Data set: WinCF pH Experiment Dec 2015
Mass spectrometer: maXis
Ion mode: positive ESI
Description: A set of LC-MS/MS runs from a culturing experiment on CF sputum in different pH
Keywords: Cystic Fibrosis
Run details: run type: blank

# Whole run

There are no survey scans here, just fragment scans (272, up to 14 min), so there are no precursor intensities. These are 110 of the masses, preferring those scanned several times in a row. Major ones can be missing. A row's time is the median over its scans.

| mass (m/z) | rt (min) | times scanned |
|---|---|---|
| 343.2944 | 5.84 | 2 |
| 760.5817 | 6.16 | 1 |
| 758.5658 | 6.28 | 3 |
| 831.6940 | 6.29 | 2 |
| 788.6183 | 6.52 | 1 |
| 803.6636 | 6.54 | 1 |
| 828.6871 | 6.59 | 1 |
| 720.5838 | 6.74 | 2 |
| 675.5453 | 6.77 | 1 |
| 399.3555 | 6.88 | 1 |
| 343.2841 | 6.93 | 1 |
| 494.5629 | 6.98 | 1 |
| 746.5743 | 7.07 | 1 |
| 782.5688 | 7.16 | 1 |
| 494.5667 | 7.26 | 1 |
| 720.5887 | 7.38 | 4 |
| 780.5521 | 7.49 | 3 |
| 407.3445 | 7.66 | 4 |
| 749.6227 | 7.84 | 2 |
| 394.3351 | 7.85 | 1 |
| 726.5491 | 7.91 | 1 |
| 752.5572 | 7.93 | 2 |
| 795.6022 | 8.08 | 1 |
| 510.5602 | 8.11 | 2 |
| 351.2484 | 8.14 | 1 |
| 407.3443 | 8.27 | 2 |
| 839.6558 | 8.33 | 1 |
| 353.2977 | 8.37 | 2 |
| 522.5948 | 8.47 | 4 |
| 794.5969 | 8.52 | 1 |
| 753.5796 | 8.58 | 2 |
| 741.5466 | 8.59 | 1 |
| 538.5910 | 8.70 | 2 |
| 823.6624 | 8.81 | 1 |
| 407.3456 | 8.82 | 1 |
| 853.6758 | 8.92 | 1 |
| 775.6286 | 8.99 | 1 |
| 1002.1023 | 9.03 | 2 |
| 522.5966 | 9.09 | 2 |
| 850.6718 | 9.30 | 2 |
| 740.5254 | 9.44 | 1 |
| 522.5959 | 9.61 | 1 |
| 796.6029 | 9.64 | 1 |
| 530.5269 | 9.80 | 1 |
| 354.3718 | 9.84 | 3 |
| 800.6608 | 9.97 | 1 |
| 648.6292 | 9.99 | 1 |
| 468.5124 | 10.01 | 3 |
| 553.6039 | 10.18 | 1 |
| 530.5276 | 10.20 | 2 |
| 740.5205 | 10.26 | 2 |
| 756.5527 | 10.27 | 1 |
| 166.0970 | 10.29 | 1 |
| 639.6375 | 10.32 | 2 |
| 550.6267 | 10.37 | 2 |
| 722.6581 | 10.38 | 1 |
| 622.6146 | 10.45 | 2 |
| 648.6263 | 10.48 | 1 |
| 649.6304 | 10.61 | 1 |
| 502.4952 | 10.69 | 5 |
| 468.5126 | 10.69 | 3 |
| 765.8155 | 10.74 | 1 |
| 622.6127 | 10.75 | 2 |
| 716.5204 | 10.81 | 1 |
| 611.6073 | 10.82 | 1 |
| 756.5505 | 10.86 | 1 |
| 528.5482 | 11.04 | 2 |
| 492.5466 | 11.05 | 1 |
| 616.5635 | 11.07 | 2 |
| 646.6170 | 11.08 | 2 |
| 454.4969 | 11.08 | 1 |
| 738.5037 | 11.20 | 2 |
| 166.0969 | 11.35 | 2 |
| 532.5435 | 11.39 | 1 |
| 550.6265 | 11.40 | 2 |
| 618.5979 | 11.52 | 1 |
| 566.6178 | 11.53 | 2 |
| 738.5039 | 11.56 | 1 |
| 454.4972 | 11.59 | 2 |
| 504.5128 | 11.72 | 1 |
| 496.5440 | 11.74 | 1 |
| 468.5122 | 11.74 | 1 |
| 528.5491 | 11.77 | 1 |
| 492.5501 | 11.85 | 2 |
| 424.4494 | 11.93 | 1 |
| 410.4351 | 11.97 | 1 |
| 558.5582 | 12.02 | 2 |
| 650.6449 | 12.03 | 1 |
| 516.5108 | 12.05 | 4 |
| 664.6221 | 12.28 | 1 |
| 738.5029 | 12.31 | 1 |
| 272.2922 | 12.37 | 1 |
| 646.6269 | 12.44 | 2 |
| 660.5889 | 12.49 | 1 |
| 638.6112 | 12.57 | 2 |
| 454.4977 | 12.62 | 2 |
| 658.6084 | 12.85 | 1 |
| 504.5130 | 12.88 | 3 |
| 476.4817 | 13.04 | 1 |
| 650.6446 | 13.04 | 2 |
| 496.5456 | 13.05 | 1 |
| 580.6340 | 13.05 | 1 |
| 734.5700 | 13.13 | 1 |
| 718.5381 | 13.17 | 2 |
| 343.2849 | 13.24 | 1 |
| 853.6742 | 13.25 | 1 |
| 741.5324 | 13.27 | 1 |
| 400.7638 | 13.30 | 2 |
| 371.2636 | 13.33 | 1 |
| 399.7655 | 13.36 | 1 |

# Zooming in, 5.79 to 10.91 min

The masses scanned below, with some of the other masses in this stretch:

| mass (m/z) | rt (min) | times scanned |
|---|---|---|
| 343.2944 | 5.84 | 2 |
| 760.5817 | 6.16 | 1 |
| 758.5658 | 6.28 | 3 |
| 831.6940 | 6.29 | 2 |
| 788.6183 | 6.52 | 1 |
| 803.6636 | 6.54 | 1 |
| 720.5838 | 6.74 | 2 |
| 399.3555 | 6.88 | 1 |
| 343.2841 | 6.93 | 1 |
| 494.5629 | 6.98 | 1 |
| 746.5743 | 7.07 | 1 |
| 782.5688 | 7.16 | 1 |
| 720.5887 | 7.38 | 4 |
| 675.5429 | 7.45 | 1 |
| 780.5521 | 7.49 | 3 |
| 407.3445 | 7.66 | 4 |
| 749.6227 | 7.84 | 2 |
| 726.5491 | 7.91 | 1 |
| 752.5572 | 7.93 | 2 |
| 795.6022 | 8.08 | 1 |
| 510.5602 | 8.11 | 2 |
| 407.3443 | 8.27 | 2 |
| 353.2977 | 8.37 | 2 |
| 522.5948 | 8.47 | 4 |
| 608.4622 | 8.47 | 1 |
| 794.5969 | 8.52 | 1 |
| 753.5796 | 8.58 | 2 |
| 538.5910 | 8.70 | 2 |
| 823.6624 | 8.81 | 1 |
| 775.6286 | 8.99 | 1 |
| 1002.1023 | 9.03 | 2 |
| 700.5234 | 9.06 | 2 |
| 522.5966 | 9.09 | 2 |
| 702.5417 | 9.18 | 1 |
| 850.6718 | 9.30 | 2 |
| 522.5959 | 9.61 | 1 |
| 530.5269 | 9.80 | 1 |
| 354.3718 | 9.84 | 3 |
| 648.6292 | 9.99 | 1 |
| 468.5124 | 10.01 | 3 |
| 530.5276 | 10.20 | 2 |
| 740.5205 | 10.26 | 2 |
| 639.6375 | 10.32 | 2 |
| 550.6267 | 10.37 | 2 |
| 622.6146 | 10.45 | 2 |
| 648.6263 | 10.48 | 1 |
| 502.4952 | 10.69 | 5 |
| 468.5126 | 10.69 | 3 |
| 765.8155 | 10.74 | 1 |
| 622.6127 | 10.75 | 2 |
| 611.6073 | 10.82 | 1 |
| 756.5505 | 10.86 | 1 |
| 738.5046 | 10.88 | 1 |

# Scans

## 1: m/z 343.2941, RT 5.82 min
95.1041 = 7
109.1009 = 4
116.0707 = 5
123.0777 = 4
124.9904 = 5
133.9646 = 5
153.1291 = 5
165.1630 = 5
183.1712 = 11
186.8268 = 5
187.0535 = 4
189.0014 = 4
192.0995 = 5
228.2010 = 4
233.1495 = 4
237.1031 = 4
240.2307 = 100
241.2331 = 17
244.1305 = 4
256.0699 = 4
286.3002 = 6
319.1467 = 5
Composition C19H39N2O3+; not identified further. Estimated probability 0.99.
Peak assignments: m/z 240.2307 C15H30NO+ (C4H9NO2 lost); m/z 165.1630 C12H21+ (C7H18N2O3 lost); m/z 116.0707 C5H10NO2+; m/z 109.1009 C8H13+

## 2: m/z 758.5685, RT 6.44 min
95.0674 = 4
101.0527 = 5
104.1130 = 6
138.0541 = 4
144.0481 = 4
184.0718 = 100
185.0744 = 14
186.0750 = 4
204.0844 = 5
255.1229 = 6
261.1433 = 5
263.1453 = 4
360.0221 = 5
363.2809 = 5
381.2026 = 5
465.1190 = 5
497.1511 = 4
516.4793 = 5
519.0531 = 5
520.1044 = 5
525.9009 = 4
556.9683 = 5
[M+H]+ of PC 34:2, C42H80NO8P (rule-based lipid annotation).
Peak assignments: m/z 255.1229 C13H19O5+; m/z 204.0844 C8H14NO5+; m/z 138.0541 C7H8NO2+

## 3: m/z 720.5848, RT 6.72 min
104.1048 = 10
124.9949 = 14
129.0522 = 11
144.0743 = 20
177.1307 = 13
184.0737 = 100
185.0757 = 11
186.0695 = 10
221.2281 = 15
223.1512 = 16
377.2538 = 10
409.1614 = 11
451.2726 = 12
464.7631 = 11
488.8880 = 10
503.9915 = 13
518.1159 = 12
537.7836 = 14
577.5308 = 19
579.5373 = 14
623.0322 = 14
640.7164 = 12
Lipid: PC O-32:0 (C40H82NO7P, [M+H]+).
Peak assignments: m/z 577.5308 C34H74O4P+ (C6H9NO3 lost)

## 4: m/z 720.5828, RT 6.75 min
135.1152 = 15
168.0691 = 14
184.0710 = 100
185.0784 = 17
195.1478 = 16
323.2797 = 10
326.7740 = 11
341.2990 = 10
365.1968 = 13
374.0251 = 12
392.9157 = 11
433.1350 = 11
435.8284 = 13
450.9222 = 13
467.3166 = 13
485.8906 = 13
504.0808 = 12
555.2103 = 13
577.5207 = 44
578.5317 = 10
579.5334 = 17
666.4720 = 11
ether phosphatidylcholine; PC O-32:0; C40H82NO7P; [M+H]+.
Peak assignments: m/z 579.5334 C37H71O4+; m/z 577.5207 C37H69O4+; m/z 135.1152 C10H15+

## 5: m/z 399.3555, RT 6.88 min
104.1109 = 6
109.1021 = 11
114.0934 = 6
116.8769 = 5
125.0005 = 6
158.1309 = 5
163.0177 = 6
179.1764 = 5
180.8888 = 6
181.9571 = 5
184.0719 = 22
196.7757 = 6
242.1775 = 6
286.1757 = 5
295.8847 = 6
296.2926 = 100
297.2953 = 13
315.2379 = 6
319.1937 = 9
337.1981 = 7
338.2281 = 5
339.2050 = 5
Likely formula C23H46N2O3 ([M+H]+, ion C23H47N2O3+). Estimated probability 0.90.
Chance of each structure for C23H46N2O3 [M+H]+: pendecamaine, CCCCCCCCCCCCCCCC(=O)NCCC[N+](C)(C)CC(=O)[O-], p=0.50; something else, p=0.50
Peak assignments: m/z 296.2926 C19H38NO+ (C4H9NO2 lost)

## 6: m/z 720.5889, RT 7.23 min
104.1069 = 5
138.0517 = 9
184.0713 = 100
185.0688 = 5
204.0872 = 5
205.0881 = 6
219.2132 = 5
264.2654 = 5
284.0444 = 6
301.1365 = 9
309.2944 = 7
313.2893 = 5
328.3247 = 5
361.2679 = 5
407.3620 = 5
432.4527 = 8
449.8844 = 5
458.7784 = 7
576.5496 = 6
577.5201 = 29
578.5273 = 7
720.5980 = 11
Level 3: PC O-32:0 | C40H82NO7P | [M+H]+.
Peak assignments: m/z 578.5273 C33H73NO4P+ (C7H10O3 lost); m/z 577.5201 C37H69O4+; m/z 576.5496 C34H75NO3P+ (C6H8O4 lost); m/z 432.4527 C30H58N+; m/z 407.3620 C23H52O3P+; m/z 313.2893 C23H37+; m/z 104.1069 C5H14NO+

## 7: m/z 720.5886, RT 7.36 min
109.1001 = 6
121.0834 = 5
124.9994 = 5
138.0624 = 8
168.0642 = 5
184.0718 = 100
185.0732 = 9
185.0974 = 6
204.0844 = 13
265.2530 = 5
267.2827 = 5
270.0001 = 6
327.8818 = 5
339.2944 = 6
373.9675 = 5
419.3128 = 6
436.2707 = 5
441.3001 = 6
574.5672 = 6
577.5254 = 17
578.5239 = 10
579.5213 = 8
[M+H]+ of PC O-32:0, C40H82NO7P (rule-based lipid annotation).
Peak assignments: m/z 578.5239 C33H73NO4P+ (C7H10O3 lost); m/z 265.2530 C18H33O+; m/z 168.0642 C8H10NO3+; m/z 124.9994 C2H6O4P+; m/z 109.1001 C8H13+

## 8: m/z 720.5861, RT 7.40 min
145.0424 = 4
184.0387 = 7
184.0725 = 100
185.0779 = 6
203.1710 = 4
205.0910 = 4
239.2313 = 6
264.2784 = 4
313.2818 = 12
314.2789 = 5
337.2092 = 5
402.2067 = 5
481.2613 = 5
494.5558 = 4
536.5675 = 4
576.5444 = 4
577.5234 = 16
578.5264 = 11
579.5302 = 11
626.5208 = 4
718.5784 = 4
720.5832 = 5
Lipid: PC O-32:0 (C40H82NO7P, [M+H]+). Sum composition; the individual chains are not resolved.
Peak assignments: m/z 626.5208 C37H73NO4P+; m/z 579.5302 C37H71O4+; m/z 578.5264 C33H73NO4P+ (C7H10O3 lost); m/z 576.5444 C34H75NO3P+ (C6H8O4 lost)

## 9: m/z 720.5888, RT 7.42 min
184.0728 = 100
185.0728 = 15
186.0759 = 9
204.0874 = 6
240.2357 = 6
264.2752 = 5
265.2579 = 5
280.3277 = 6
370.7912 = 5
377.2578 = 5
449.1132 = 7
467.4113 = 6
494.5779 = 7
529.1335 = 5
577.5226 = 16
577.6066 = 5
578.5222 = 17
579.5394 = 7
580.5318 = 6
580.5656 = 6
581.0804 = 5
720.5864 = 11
[M+H]+ of PC O-32:0, C40H82NO7P (rule-based lipid annotation).
Peak assignments: m/z 720.5864 precursor; m/z 580.5656 C37H74NO3+ (C3H9O4P lost); m/z 578.5222 C33H73NO4P+ (C7H10O3 lost)

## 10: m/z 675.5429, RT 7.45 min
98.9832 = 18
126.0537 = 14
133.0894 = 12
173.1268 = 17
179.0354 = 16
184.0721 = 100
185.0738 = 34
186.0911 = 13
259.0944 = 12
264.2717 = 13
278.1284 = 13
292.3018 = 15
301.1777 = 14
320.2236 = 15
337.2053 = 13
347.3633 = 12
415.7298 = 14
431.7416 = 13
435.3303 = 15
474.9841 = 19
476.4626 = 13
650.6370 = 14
sphingomyelin; SM 32:1;O2; C37H75N2O6P; [M+H]+.
Peak assignments: m/z 435.3303 C22H48N2O4P+; m/z 186.0911 C12H12NO+; m/z 173.1268 C8H17N2O2+; m/z 126.0537 C6H8NO2+; m/z 98.9832 H4O4P+

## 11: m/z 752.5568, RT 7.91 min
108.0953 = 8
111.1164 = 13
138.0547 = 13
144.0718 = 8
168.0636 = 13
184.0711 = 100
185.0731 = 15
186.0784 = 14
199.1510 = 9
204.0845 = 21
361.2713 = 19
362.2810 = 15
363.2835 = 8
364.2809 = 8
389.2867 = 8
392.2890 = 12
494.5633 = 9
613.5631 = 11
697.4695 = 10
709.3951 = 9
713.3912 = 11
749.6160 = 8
Tentative composition C43H79NO7P+. Estimated probability 0.66.
Peak assignments: m/z 494.5633 C34H72N+; m/z 392.2890 C20H43NO4P+; m/z 361.2713 C23H37O3+; m/z 138.0547 C7H8NO2+; m/z 111.1164 C8H15+

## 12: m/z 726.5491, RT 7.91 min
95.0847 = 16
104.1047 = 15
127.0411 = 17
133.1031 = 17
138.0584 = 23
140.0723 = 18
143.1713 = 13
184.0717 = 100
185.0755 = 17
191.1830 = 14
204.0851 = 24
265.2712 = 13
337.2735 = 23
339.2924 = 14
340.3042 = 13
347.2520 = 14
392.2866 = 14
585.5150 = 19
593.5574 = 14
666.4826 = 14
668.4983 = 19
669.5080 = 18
Low-mass fragments fit 95.0847 C7H11+.

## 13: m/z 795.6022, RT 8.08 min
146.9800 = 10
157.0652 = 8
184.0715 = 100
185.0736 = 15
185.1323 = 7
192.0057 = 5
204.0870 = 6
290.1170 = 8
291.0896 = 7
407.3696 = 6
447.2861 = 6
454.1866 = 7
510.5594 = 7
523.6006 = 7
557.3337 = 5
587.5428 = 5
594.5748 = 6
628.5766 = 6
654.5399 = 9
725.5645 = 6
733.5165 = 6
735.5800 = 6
Tentative composition C46H85NO7P+. The selected precursor is its M+1 isotope peak. Estimated probability 0.52.

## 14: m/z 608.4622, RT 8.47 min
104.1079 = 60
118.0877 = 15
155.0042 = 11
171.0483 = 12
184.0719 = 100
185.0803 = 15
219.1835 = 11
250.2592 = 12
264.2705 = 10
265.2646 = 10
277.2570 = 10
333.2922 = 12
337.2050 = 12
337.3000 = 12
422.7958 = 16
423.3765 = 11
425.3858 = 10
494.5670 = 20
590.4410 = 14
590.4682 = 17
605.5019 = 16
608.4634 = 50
Fragments are those of a lysophosphatidylcholine. Mass fits LPC 24:0, C32H66NO7P, as [M+H]+. The spectrum gives chain length, not branching or attachment site.
Peak assignments: m/z 608.4634 precursor; m/z 185.0803 C9H13O4+

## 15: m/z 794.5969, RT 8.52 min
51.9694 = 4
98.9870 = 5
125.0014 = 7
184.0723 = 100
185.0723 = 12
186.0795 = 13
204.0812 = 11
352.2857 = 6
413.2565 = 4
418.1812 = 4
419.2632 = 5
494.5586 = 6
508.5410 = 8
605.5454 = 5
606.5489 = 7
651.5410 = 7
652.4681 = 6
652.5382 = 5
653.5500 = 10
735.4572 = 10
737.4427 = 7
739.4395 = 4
ether phosphatidylcholine; PC O-38:5; C46H84NO7P; [M+H]+.
Peak assignments: m/z 652.5382 C39H75NO4P+ (C7H10O3 lost); m/z 652.4681 C37H67NO6P+ (C9H18O lost); m/z 605.5454 C39H73O4+ (C7H12NO3P lost); m/z 508.5410 C34H70NO+; m/z 352.2857 C21H38NO3+; m/z 204.0812 C15H10N+

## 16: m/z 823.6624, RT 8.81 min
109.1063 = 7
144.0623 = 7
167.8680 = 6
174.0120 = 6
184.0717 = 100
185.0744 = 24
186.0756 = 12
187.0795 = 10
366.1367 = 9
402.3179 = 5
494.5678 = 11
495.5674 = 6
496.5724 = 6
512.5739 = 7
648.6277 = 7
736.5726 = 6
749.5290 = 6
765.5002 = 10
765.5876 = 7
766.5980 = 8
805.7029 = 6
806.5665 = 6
Tentatively the lipid SM 43:4;O2 (C48H91N2O6P, [M+H]+). Estimated probability 0.57.
Peak assignments: m/z 765.5876 C44H82N2O6P+ (C4H10 lost); m/z 648.6277 C42H82NO3+ (C6H10NO3P lost)

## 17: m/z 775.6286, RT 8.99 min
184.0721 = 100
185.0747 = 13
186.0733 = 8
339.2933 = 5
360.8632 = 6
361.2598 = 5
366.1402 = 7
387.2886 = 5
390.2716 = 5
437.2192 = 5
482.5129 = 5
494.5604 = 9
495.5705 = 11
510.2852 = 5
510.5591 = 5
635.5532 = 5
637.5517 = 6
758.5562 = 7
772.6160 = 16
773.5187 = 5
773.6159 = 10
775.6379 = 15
Tentative composition C43H88N2O7P+. Estimated probability 0.74. Class: Glycerophospholipids.
Peak assignments: m/z 775.6379 precursor; m/z 510.5591 C34H72NO+; m/z 361.2598 C18H38N2O3P+

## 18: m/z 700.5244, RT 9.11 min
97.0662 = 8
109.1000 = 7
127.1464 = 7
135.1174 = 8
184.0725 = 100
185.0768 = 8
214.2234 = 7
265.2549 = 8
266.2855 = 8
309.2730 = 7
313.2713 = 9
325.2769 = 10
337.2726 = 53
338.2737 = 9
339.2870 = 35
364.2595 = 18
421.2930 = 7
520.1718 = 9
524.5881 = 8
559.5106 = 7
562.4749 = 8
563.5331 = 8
Tentative composition C39H75NO7P+. Estimated probability 0.59.
Peak assignments: m/z 339.2870 C21H39O3+; m/z 337.2726 C21H37O3+; m/z 325.2769 C23H35N+•; m/z 313.2713 C19H37O3+; m/z 135.1174 C10H15+; m/z 109.1000 C8H13+

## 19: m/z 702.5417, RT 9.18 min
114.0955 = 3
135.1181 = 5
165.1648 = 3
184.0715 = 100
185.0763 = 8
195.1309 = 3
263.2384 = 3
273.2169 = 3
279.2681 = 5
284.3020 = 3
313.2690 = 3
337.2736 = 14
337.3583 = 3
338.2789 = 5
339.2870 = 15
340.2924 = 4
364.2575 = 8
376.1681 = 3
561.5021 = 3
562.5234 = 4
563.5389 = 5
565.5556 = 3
Composition C39H77NO7P+; not identified further. Estimated probability 0.96.
Peak assignments: m/z 563.5389 C37H71O3+ (C2H6NO4P lost); m/z 364.2575 C18H39NO4P+; m/z 339.2870 C21H39O3+; m/z 337.2736 C21H37O3+; m/z 279.2681 C19H35O+

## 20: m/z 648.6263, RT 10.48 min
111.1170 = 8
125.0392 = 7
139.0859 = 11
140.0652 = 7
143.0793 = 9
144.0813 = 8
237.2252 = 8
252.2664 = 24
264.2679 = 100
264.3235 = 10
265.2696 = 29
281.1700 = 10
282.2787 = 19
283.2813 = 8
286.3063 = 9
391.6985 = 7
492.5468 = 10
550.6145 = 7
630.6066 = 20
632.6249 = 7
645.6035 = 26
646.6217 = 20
Cer 18:1;O2/24:1, C42H81NO3, [M+H]+; ceramide by its class-specific fragments.
Peak assignments: m/z 492.5468 C34H70N+ (C8H12O3 lost); m/z 282.2787 C18H36NO+; m/z 264.2679 C18H34N+; m/z 252.2664 C17H34N+; m/z 144.0813 C10H10N+; m/z 111.1170 C8H15+

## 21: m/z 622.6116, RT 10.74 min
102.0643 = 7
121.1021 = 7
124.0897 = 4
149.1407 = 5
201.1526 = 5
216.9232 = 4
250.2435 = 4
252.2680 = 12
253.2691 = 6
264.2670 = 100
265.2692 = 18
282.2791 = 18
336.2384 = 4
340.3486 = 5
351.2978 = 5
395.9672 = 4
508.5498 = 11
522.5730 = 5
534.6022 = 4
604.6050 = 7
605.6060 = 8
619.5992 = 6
Level 3: Cer 18:1;O2/22:0 | C40H79NO3 | [M+H]+.
Peak assignments: m/z 282.2791 C18H36NO+; m/z 264.2670 C18H34N+; m/z 252.2680 C17H34N+

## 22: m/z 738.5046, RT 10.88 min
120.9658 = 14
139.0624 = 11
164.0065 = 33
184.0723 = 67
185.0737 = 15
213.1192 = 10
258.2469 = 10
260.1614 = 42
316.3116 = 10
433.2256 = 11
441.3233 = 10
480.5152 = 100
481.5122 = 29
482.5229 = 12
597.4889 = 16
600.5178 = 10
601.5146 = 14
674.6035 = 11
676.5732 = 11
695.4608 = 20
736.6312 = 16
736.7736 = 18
Level 4: C41H73NO8P+.
Peak assignments: m/z 695.4608 C39H68O8P+ (C2H5N lost); m/z 601.5146 C39H69O4+ (C2H4NO4P lost); m/z 597.4889 C39H65O4+ (C2H8NO4P lost); m/z 480.5152 C32H66NO+; m/z 139.0624 C7H9NO2+•

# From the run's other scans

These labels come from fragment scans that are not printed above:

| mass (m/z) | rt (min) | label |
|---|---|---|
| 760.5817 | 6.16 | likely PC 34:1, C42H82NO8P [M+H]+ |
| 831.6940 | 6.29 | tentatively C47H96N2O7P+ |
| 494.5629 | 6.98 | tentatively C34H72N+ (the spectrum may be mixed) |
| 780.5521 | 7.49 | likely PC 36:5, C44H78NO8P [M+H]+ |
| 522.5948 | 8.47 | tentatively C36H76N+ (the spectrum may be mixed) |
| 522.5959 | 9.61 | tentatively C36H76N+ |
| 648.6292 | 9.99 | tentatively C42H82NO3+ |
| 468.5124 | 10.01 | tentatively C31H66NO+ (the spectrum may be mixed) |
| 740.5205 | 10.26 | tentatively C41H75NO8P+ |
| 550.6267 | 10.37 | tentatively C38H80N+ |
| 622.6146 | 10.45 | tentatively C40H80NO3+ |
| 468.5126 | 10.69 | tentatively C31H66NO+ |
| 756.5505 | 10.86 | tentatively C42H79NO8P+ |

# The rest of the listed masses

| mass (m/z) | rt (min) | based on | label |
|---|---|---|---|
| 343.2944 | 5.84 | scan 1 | C19H39N2O3+ |
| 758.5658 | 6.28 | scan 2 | PC 34:2, C42H80NO8P [M+H]+ |
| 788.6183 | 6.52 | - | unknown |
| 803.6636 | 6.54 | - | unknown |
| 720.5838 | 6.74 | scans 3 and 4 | PC O-32:0, C40H82NO7P [M+H]+ |
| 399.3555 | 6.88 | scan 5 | probably C23H46N2O3 [M+H]+ |
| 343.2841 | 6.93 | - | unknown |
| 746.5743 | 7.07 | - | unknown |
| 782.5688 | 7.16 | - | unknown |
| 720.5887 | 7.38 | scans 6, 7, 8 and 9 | PC O-32:0, C40H82NO7P [M+H]+ |
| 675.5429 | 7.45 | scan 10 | SM 32:1;O2, C37H75N2O6P [M+H]+ |
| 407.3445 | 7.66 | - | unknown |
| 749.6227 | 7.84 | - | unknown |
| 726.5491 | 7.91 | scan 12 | unknown |
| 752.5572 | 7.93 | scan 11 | tentatively C43H79NO7P+ |
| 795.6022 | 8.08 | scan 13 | perhaps an isotope peak of C46H85NO7P+ |
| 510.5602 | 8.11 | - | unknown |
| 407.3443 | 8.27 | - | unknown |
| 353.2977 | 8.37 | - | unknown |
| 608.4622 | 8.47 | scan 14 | LPC 24:0, C32H66NO7P [M+H]+ |
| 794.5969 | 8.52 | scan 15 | PC O-38:5, C46H84NO7P [M+H]+ |
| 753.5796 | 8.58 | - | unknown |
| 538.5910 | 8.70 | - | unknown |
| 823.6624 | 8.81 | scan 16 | tentatively SM 43:4;O2, C48H91N2O6P [M+H]+ |
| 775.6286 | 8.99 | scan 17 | tentatively C43H88N2O7P+ |
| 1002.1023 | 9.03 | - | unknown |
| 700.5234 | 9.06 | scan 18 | tentatively C39H75NO7P+ |
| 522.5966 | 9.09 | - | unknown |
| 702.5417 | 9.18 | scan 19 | C39H77NO7P+ |
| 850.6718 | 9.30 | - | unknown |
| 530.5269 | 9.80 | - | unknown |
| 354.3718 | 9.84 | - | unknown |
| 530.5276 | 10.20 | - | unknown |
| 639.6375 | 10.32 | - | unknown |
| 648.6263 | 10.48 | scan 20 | Cer 18:1;O2/24:1, C42H81NO3 [M+H]+ |
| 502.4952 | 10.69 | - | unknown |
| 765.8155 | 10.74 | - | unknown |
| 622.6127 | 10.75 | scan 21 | Cer 18:1;O2/22:0, C40H79NO3 [M+H]+ |
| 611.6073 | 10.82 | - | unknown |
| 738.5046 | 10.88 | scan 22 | C41H73NO8P+ |